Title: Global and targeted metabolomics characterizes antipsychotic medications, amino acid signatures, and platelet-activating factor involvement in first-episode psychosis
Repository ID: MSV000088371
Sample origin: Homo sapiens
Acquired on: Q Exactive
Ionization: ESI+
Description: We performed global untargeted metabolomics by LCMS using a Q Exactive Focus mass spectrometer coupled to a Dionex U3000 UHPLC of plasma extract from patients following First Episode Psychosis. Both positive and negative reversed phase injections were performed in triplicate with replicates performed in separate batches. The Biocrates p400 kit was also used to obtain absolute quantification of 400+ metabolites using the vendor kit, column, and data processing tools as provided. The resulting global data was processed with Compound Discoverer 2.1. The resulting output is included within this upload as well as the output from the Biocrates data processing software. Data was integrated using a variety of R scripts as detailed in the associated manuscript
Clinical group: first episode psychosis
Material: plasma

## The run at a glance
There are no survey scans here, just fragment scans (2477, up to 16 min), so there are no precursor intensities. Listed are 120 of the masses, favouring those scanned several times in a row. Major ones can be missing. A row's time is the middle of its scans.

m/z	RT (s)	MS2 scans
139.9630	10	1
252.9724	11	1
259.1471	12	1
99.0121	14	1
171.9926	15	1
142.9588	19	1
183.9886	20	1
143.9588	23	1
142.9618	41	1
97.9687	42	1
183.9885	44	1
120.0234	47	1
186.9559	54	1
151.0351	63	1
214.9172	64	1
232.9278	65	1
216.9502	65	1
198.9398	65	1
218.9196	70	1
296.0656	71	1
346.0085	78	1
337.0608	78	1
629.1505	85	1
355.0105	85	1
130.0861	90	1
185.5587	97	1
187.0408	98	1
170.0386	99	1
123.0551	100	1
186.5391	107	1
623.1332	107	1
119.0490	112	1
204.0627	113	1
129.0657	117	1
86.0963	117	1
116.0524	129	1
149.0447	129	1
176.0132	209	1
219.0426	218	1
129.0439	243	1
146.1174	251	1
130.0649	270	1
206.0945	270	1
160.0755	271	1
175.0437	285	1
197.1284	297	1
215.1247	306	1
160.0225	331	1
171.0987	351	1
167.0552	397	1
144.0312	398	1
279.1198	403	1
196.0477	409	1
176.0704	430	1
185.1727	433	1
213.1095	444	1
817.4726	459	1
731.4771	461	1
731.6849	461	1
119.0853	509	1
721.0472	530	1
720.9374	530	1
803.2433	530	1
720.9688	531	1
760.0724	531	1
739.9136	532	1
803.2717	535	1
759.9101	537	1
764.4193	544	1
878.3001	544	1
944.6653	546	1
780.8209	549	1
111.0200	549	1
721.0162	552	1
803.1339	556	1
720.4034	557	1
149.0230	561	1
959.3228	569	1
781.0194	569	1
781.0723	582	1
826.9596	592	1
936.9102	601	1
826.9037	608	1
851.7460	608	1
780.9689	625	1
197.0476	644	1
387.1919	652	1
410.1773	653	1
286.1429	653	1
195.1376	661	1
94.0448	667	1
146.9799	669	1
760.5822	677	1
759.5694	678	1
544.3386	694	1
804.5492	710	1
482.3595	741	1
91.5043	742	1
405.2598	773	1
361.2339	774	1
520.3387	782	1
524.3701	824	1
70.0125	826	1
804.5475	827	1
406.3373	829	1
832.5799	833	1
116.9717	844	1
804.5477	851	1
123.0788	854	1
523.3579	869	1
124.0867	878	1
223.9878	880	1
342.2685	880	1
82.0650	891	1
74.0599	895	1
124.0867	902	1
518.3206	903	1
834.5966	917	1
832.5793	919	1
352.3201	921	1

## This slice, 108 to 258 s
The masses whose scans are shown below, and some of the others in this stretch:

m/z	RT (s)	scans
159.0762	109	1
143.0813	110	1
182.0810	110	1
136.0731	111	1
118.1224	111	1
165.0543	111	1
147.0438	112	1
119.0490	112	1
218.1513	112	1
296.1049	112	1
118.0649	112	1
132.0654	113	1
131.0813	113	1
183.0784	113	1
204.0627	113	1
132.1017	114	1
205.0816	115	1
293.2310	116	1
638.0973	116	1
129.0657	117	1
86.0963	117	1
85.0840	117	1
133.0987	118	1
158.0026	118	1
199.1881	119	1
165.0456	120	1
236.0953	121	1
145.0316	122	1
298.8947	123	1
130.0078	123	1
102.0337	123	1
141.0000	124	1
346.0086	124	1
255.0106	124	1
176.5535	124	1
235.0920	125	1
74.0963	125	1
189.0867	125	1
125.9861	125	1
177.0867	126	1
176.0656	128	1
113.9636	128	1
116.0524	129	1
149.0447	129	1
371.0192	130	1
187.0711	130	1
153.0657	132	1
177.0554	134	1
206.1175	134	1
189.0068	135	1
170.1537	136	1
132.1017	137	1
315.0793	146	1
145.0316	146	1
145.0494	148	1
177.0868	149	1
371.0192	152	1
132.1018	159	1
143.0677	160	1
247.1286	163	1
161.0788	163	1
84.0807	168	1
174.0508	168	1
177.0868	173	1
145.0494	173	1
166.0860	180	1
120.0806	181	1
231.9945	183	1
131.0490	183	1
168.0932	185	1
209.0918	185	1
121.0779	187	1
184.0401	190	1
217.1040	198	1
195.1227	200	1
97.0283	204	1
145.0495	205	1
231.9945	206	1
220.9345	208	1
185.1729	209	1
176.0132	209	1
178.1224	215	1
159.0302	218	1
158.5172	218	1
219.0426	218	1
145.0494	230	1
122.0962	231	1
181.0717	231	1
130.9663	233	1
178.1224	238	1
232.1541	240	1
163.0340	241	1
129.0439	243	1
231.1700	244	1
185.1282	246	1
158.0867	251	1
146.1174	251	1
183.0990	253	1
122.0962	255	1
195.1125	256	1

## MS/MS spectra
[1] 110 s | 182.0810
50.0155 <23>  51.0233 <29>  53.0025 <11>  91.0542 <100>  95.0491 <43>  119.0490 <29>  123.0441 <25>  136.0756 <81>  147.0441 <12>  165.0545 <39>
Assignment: Level 2: Tyrosine | C9H11NO3 | [M+H]+ | NC(Cc1ccc(O)cc1)C(=O)O.
Peaks:
91.0542: C7H7+ benzyl/tropylium
95.0491: C6H7O+
119.0490: C8H7O+
123.0441: C7H7O2+
136.0756: C8H10NO+ tyrosine immonium
147.0441: C9H7O2+
165.0545: C9H9O3+

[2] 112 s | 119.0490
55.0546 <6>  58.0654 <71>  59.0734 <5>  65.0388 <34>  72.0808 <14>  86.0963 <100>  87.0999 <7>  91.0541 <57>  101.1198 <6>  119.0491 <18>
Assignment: Losses from the precursor: CO to 91.0541. Small ions: 91.0541 C7H7+, 72.0808 C4H10N+, 65.0388 C5H5+, 58.0654 C3H8N+, 55.0546 C4H7+. Possible markers: 91.0541 (benzyl or tropylium). No confident formula. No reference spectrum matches.

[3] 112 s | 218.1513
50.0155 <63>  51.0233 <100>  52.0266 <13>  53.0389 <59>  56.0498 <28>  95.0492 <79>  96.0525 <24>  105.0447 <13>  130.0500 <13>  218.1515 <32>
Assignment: Ion formula probably C12H21NNaO+. Another ion of the same compound would help confirm this. Confidence 0.80.
Peaks:
50.0155: C4H2+•
51.0233: C4H3+
53.0389: C4H5+
56.0498: C3H6N+
95.0492: C6H7O+
218.1515: C12H21NNaO+ (precursor)

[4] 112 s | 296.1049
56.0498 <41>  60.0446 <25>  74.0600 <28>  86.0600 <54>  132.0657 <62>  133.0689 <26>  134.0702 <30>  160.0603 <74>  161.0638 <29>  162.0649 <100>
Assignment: Small ions: 132.0657 C5H10NO3+, 86.0600 C4H8NO+, 74.0600 C3H8NO+, 60.0446 C2H6NO+, 56.0498 C3H6N+. No confident formula. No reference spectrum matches.

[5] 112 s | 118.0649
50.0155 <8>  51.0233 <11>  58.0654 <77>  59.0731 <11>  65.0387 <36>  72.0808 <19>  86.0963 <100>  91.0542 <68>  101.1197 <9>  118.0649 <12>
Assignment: Ion formula C8H8N+; adduct and structure open.

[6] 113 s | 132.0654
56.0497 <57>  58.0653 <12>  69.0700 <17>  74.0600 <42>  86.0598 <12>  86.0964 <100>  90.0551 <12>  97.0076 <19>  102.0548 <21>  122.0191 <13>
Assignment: Ion formula probably C5H10NO3+. Confidence 0.60.
Peaks:
56.0497: C3H6N+
58.0653: C3H8N+
74.0600: C3H8NO+
86.0598: C4H8NO+
90.0551: C3H8NO2+
102.0548: C4H8NO2+

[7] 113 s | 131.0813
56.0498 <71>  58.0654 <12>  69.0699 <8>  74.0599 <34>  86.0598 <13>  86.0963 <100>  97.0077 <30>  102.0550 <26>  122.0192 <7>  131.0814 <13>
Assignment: Ion C5H11N2O2+, likely [M+H]+ of C5H10N2O2; structure open. Confidence 0.70. Likely class: Carboxylic acids and derivatives.
Peaks:
56.0498: C3H6N+
58.0654: C3H8N+
74.0599: C3H8NO+
86.0598: C4H8NO+
102.0550: C4H8NO2+
131.0814: C5H11N2O2+ (precursor)

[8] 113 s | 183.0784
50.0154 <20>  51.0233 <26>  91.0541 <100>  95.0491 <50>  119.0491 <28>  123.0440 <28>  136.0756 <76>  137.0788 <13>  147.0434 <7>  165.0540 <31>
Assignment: Small ions: 95.0491 C6H7O+, 91.0541 C7H7+, 51.0233 C4H3+. Possible markers: 91.0541 (benzyl or tropylium). No confident formula. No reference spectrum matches.

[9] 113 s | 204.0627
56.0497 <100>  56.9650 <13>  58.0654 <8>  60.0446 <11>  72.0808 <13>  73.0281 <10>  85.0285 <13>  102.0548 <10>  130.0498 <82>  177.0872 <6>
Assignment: Comes out with scan 1, and the two masses fit one molecule, C9H11NO3, as [M+H]+ there and [M+Na]+ here. [M+Na]+ of C9H11NO3, probably Tyrosine, NC(Cc1ccc(O)cc1)C(=O)O. Another ion of the same compound would help confirm this. Confidence 0.88.
Peaks:
56.0497: C3H6N+
58.0654: C3H8N+
60.0446: C2H6NO+
73.0281: C3H5O2+
85.0285: C4H5O2+
102.0548: C4H8NO2+
130.0498: C5H8NO3+

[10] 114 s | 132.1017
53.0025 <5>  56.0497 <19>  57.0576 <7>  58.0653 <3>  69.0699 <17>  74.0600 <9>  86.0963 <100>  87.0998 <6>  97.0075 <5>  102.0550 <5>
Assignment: Ion formula C6H14NO2+; adduct and structure open. Confidence 1.00. Likely class: Carboxylic acids and derivatives.
Peaks:
53.0025: C3HO+
56.0497: C3H6N+
69.0699: C5H9+
74.0600: C3H8NO+
86.0963: C5H12N+
102.0550: C4H8NO2+

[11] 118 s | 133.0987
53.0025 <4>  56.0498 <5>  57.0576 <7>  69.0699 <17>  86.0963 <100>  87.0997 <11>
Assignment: Small ions: 86.0963 C5H12N+, 69.0699 C5H9+, 56.0498 C3H6N+. Possible markers: 86.0963 (leucine or isoleucine immonium). No confident formula. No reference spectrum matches.

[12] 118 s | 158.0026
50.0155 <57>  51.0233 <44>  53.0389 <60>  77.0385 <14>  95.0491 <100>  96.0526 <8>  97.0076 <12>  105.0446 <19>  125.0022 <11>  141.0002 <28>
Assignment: Small ions: 53.0389 C4H5+, 51.0233 C4H3+. No confident formula. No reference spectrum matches.

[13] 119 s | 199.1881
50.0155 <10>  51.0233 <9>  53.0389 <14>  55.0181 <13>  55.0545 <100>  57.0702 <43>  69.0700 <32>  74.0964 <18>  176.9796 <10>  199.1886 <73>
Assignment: Small ions: 74.0964 C4H12N+. No confident formula. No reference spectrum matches.

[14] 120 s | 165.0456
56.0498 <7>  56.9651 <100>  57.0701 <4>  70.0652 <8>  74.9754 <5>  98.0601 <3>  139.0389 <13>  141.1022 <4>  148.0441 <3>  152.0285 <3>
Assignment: No confident formula. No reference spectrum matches.

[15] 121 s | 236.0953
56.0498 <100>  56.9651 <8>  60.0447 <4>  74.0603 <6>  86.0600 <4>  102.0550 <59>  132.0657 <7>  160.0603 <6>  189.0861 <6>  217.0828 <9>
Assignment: [M+H]+ of C8H14N2O6; best candidate, uncertain: Ethylenediaminetriacetic acid, O=C(O)CNCCN(CC(=O)O)CC(=O)O. What was isolated is the M+1 isotope of that ion. Confidence 0.64.

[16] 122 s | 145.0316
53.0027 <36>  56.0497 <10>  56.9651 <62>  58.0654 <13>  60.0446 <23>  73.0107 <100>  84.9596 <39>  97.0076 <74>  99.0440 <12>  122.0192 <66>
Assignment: Ion formula C6H9O2S+; adduct and structure open. Another ion of the same compound would help confirm this. Much of the strong signal is not assigned to this ion.

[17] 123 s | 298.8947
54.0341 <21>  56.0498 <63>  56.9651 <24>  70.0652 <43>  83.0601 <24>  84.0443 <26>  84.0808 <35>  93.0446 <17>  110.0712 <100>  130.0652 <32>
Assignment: Small ions: 93.0446 C5H5N2+, 84.0808 C5H10N+, 84.0443 C4H6NO+, 83.0601 C4H7N2+, 70.0652 C4H8N+, 56.0498 C3H6N+, 54.0341 C3H4N+. Possible markers: 84.0808 (lysine or pipecolate immonium), 84.0443 (glutamate or glutamine fragment), 70.0652 (proline immonium). No confident formula. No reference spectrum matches.

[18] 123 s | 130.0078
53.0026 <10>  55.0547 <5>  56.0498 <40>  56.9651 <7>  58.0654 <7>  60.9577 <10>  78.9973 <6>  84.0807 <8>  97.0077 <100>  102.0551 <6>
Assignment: Reads as inorganic or metal-containing ion. This scan alone may not settle the call. Confidence 0.78.

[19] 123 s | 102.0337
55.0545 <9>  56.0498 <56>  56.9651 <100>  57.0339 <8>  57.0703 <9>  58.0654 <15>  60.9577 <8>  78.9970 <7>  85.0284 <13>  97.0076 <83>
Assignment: No confident formula. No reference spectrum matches.

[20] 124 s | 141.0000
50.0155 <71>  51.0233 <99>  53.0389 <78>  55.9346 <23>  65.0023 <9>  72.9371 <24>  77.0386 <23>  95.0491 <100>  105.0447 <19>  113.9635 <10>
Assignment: Ion formula C6H5O2S+; adduct and structure open. Confidence 1.00. Likely class: Benzene and substituted derivatives.
Peaks:
50.0155: C4H2+•
51.0233: C4H3+
53.0389: C4H5+
65.0023: C4HO+
77.0386: C6H5+

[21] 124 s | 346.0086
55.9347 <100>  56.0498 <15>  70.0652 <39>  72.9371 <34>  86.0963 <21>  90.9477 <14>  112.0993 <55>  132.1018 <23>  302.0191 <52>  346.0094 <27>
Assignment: Probably not a sample metabolite as such: iron adduct ion, FeC10H14N2O8+. Confidence 0.52.

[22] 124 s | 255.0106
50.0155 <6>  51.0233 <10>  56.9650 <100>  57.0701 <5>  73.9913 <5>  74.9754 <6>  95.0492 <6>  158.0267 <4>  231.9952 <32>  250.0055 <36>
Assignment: Small ions: 51.0233 C4H3+. No confident formula. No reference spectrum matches.

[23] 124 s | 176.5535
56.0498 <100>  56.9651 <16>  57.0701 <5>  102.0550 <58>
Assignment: No confident formula. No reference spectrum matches.

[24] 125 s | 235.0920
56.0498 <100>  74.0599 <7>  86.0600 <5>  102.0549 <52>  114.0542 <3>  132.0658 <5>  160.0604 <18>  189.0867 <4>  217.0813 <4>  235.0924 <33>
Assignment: [M+H]+ of C8H14N2O6, probably Ethylenediaminetriacetic acid, O=C(O)CNCCN(CC(=O)O)CC(=O)O. Confidence 0.70. Likely class: Carboxylic acids and derivatives.
Structure candidates for C8H14N2O6 [M+H]+, most likely first:
Ethylenediaminetriacetic acid, O=C(O)CNCCN(CC(=O)O)CC(=O)O (0.70)
other (0.30)
Peaks:
56.0498: C3H6N+
74.0599: C3H8NO+
86.0600: C4H8NO+
102.0549: C4H8NO2+
132.0658: C5H10NO3+
160.0604: C6H10NO4+
189.0867: C7H13N2O4+
235.0924: C8H15N2O6+ (precursor)

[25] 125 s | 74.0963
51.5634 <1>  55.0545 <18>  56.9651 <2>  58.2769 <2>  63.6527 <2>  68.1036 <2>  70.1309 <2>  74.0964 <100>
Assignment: Ion formula probably C4H12N+.

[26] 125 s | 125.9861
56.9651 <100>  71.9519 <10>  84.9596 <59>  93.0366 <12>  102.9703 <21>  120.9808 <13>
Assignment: Reads as inorganic or metal-containing ion. Confidence 0.80.

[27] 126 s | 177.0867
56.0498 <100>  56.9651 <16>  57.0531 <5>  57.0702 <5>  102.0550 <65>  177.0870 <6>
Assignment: Ion C6H13N2O4+, likely [M+H]+ of C6H12N2O4; structure open. Confidence 1.00. Likely class: Carboxylic acids and derivatives.
Structure candidates for C6H12N2O4 [M+H]+, most likely first:
Ethylenediaminediacetic acid, O=C(O)CNCCNCC(=O)O (0.49)
2-amino-3-(carboxymethylamino)butanoic acid, CC(NCC(=O)O)C(N)C(=O)O (0.05)
2-amino-4-(carboxymethylamino)butanoic acid, NC(CCNCC(=O)O)C(=O)O (in silico) (0.03)
other (0.43)
Peaks:
56.0498: C3H6N+
57.0702: C4H9+
102.0550: C4H8NO2+
177.0870: C6H13N2O4+ (precursor)

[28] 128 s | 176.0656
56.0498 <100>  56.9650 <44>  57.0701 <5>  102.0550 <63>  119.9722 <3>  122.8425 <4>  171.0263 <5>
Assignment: Small ions: 102.0550 C4H8NO2+. No confident formula. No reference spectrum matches.

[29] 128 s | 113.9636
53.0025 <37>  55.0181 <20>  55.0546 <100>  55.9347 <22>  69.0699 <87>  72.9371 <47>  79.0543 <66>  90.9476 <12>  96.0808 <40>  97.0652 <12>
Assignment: Probably not a sample metabolite as such: iron adduct ion, FeC2H4NO+. Confidence 0.93.

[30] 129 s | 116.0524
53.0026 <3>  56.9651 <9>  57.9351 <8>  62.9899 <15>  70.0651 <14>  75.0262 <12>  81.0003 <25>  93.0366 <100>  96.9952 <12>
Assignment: Probably not a sample metabolite as such: aluminium adduct ion, AlC3H9N2O+. This scan alone may not settle the call. Confidence 0.73.

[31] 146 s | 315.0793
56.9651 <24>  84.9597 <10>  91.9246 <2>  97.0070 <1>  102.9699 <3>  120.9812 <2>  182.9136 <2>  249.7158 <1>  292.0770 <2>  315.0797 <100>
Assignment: Ion formula C10H16N2NaO8+; adduct and structure open. Another ion of the same compound would help confirm this.

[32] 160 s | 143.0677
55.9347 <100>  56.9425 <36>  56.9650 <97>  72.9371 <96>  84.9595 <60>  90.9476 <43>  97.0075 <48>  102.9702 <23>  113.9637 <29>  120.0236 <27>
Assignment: No confident formula. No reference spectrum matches.

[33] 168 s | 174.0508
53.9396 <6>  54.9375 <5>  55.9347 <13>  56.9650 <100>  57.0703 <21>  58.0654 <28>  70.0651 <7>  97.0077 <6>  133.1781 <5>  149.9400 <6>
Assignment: Small ions: 70.0651 C4H8N+. No confident formula. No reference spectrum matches.

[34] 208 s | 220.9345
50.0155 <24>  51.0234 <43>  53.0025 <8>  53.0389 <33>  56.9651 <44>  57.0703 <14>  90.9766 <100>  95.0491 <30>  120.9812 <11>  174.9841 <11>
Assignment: No confident formula. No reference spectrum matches.

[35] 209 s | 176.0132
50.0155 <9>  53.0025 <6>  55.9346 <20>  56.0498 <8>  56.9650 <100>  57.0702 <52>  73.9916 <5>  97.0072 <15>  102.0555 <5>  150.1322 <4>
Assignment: Small ions: 56.0498 C3H6N+. No confident formula. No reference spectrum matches.

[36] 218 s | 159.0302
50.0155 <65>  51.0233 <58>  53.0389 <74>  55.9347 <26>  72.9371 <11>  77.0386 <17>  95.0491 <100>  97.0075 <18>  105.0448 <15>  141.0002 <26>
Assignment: Ion formula C6H8NO2S+; adduct and structure open. Confidence 0.98. Likely class: Benzene and substituted derivatives. What was isolated is the M+1 isotope of that ion.

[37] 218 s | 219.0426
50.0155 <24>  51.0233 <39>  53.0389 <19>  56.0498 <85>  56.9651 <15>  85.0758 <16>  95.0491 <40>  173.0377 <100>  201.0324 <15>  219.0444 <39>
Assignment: Ion C7H11N2O4S+; neutral C7H10N2O4S, RDBE 4; structure open.
Peaks:
50.0155: C4H2+•
51.0233: C4H3+
53.0389: C4H5+
56.0498: C3H6N+
85.0758: C4H9N2+
95.0491: C6H7O+
173.0377: C6H9N2O2S+
201.0324: C7H9N2O3S+
219.0444: C7H11N2O4S+ (precursor)

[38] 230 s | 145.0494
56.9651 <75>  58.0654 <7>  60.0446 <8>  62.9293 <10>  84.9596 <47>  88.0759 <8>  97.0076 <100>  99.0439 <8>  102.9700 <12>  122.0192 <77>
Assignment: Ion formula probably C6H9O4+. This spectrum alone may not be enough to confirm it. Much of the strong signal is not assigned to this ion.

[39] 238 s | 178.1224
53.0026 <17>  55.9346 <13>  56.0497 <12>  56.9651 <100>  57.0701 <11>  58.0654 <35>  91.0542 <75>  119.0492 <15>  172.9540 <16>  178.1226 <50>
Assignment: Ion formula C11H16NO+; adduct and structure open. Confidence 0.93.
Peaks:
53.0026: C3HO+
56.0497: C3H6N+
57.0701: C4H9+
58.0654: C3H8N+
91.0542: C7H7+
119.0492: C8H7O+
178.1226: C11H16NO+ (precursor)

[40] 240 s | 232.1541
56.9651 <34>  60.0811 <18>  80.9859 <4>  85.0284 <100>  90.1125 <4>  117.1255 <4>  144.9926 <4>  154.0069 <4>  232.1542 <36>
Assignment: Ion formula C11H22NO4+; adduct and structure open. Confidence 0.99.
Peaks:
60.0811: C3H10N+
85.0284: C4H5O2+
232.1542: C11H22NO4+ (precursor)

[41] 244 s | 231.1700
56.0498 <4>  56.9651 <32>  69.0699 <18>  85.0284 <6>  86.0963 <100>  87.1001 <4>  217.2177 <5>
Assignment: Ion C11H23N2O3+, likely [M+H]+ of C11H22N2O3; structure open. Confidence 0.94. Likely class: Carboxylic acids and derivatives.
Peaks:
56.0498: C3H6N+
69.0699: C5H9+
85.0284: C4H5O2+
86.0963: C5H12N+

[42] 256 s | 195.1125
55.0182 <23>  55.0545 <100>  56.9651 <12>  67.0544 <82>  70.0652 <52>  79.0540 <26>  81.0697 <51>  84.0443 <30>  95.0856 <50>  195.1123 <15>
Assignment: Ion formula C10H15N2O2+; adduct and structure open. Confidence 0.99.
Structure candidates for C10H14N2O2 [M+H]+, most likely first:
1,8-diisocyanatooct-1-ene, O=C=NC=CCCCCCCN=C=O (0.07)
1,3-bis(isocyanatomethyl)cyclohexane, O=C=NCC1CCCC(CN=C=O)C1 (0.05)
other (0.88)
Peaks:
55.0182: C3H3O+
55.0545: C4H7+
67.0544: C5H7+
70.0652: C4H8N+
79.0540: C6H7+
81.0697: C6H9+
84.0443: C4H6NO+
95.0856: C7H11+
195.1123: C10H15N2O2+ (precursor)

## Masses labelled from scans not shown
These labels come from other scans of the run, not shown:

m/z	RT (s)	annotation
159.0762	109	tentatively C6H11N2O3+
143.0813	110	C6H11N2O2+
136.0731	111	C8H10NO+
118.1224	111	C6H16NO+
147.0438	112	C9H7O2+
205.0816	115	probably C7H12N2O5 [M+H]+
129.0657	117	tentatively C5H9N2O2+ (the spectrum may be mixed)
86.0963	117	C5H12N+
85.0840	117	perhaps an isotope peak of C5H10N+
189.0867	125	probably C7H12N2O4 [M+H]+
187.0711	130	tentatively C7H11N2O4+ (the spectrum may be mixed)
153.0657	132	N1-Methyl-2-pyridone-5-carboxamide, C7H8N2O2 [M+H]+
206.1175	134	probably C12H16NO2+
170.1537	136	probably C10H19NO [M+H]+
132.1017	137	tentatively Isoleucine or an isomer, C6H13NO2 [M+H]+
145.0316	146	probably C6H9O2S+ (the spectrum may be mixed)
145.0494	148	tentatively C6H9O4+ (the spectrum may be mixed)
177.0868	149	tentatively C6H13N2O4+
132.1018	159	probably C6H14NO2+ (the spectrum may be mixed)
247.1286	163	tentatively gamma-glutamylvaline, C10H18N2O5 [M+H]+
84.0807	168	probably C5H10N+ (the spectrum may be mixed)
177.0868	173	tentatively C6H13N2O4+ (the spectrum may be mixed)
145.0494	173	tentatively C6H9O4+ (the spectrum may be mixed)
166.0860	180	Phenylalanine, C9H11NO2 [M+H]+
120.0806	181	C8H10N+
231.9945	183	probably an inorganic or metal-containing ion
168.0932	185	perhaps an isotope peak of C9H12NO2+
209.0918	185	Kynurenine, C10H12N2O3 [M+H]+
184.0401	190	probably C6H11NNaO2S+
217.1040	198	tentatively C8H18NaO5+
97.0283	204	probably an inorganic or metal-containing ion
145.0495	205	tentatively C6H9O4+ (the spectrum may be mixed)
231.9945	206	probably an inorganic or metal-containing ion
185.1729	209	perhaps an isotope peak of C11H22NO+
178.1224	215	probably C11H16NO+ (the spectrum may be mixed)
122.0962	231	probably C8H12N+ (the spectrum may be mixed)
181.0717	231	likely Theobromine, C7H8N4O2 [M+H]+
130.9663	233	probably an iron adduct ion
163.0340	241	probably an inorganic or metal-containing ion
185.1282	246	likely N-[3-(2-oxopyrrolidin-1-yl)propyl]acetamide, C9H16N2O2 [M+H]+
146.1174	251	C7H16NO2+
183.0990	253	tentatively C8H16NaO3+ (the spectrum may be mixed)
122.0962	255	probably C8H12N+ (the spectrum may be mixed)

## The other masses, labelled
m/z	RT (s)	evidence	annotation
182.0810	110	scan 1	putatively Tyrosine, C9H11NO3 [M+H]+
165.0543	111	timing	probably [M+H-NH3]+ of the molecule that gives 182.0810 (putatively Tyrosine)
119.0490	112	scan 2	unassigned
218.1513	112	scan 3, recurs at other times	tentatively C12H21NNaO+ (perhaps background, or a peak's tail)
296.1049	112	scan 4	unassigned
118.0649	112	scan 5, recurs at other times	probably C8H8N+ (perhaps background, or a peak's tail)
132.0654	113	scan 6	tentatively C5H10NO3+
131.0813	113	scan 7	probably C5H10N2O2 [M+H]+
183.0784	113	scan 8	unassigned
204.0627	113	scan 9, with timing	probably [M+Na]+ of the molecule that gives 182.0810 (putatively Tyrosine)
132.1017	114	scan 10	C6H14NO2+
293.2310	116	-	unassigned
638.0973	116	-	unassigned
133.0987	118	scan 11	unassigned
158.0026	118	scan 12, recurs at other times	unassigned (perhaps background, or a peak's tail)
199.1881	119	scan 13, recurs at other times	unassigned (perhaps background, or a peak's tail)
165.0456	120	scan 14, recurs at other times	unassigned (perhaps background, or a peak's tail)
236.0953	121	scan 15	perhaps an isotope peak of C8H15N2O6+
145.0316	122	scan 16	probably C6H9O2S+ (the spectrum may be mixed)
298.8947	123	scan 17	unassigned
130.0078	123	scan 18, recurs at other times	probably an inorganic or metal-containing ion (perhaps background, or a peak's tail)
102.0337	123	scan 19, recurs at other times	unassigned (perhaps background, or a peak's tail)
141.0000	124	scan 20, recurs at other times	C6H5O2S+ (perhaps background, or a peak's tail)
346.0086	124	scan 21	probably an iron adduct ion
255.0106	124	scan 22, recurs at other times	unassigned (perhaps background, or a peak's tail)
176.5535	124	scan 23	unassigned
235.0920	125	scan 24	likely Ethylenediaminetriacetic acid, C8H14N2O6 [M+H]+
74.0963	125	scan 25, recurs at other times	tentatively C4H12N+ (perhaps background, or a peak's tail)
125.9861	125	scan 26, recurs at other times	probably an inorganic or metal-containing ion (perhaps background, or a peak's tail)
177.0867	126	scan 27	probably C6H12N2O4 [M+H]+
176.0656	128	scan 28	unassigned
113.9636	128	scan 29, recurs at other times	probably an iron adduct ion (perhaps background, or a peak's tail)
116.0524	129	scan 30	probably an aluminium adduct ion
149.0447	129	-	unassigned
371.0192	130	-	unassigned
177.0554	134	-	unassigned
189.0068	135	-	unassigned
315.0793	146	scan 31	probably C10H16N2NaO8+
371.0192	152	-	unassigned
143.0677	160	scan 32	unassigned
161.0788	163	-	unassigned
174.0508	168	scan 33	unassigned
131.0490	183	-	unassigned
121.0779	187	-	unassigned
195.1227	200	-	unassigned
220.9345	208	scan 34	unassigned
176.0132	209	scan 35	unassigned
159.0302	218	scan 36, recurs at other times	perhaps an isotope peak of C6H8NO2S+ (perhaps background, or a peak's tail)
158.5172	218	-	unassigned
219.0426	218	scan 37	C7H11N2O4S+
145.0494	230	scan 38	tentatively C6H9O4+ (the spectrum may be mixed)
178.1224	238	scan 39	C11H16NO+
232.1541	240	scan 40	C11H22NO4+
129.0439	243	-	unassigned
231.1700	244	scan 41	probably C11H22N2O3 [M+H]+
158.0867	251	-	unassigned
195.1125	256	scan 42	C10H15N2O2+

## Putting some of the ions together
- At 110 s, 3 masses probably come from one molecule, putatively Tyrosine (C9H11NO3): 182.0810 [M+H]+, 204.0627 [M+Na]+ and 165.0543 [M+H-NH3]+.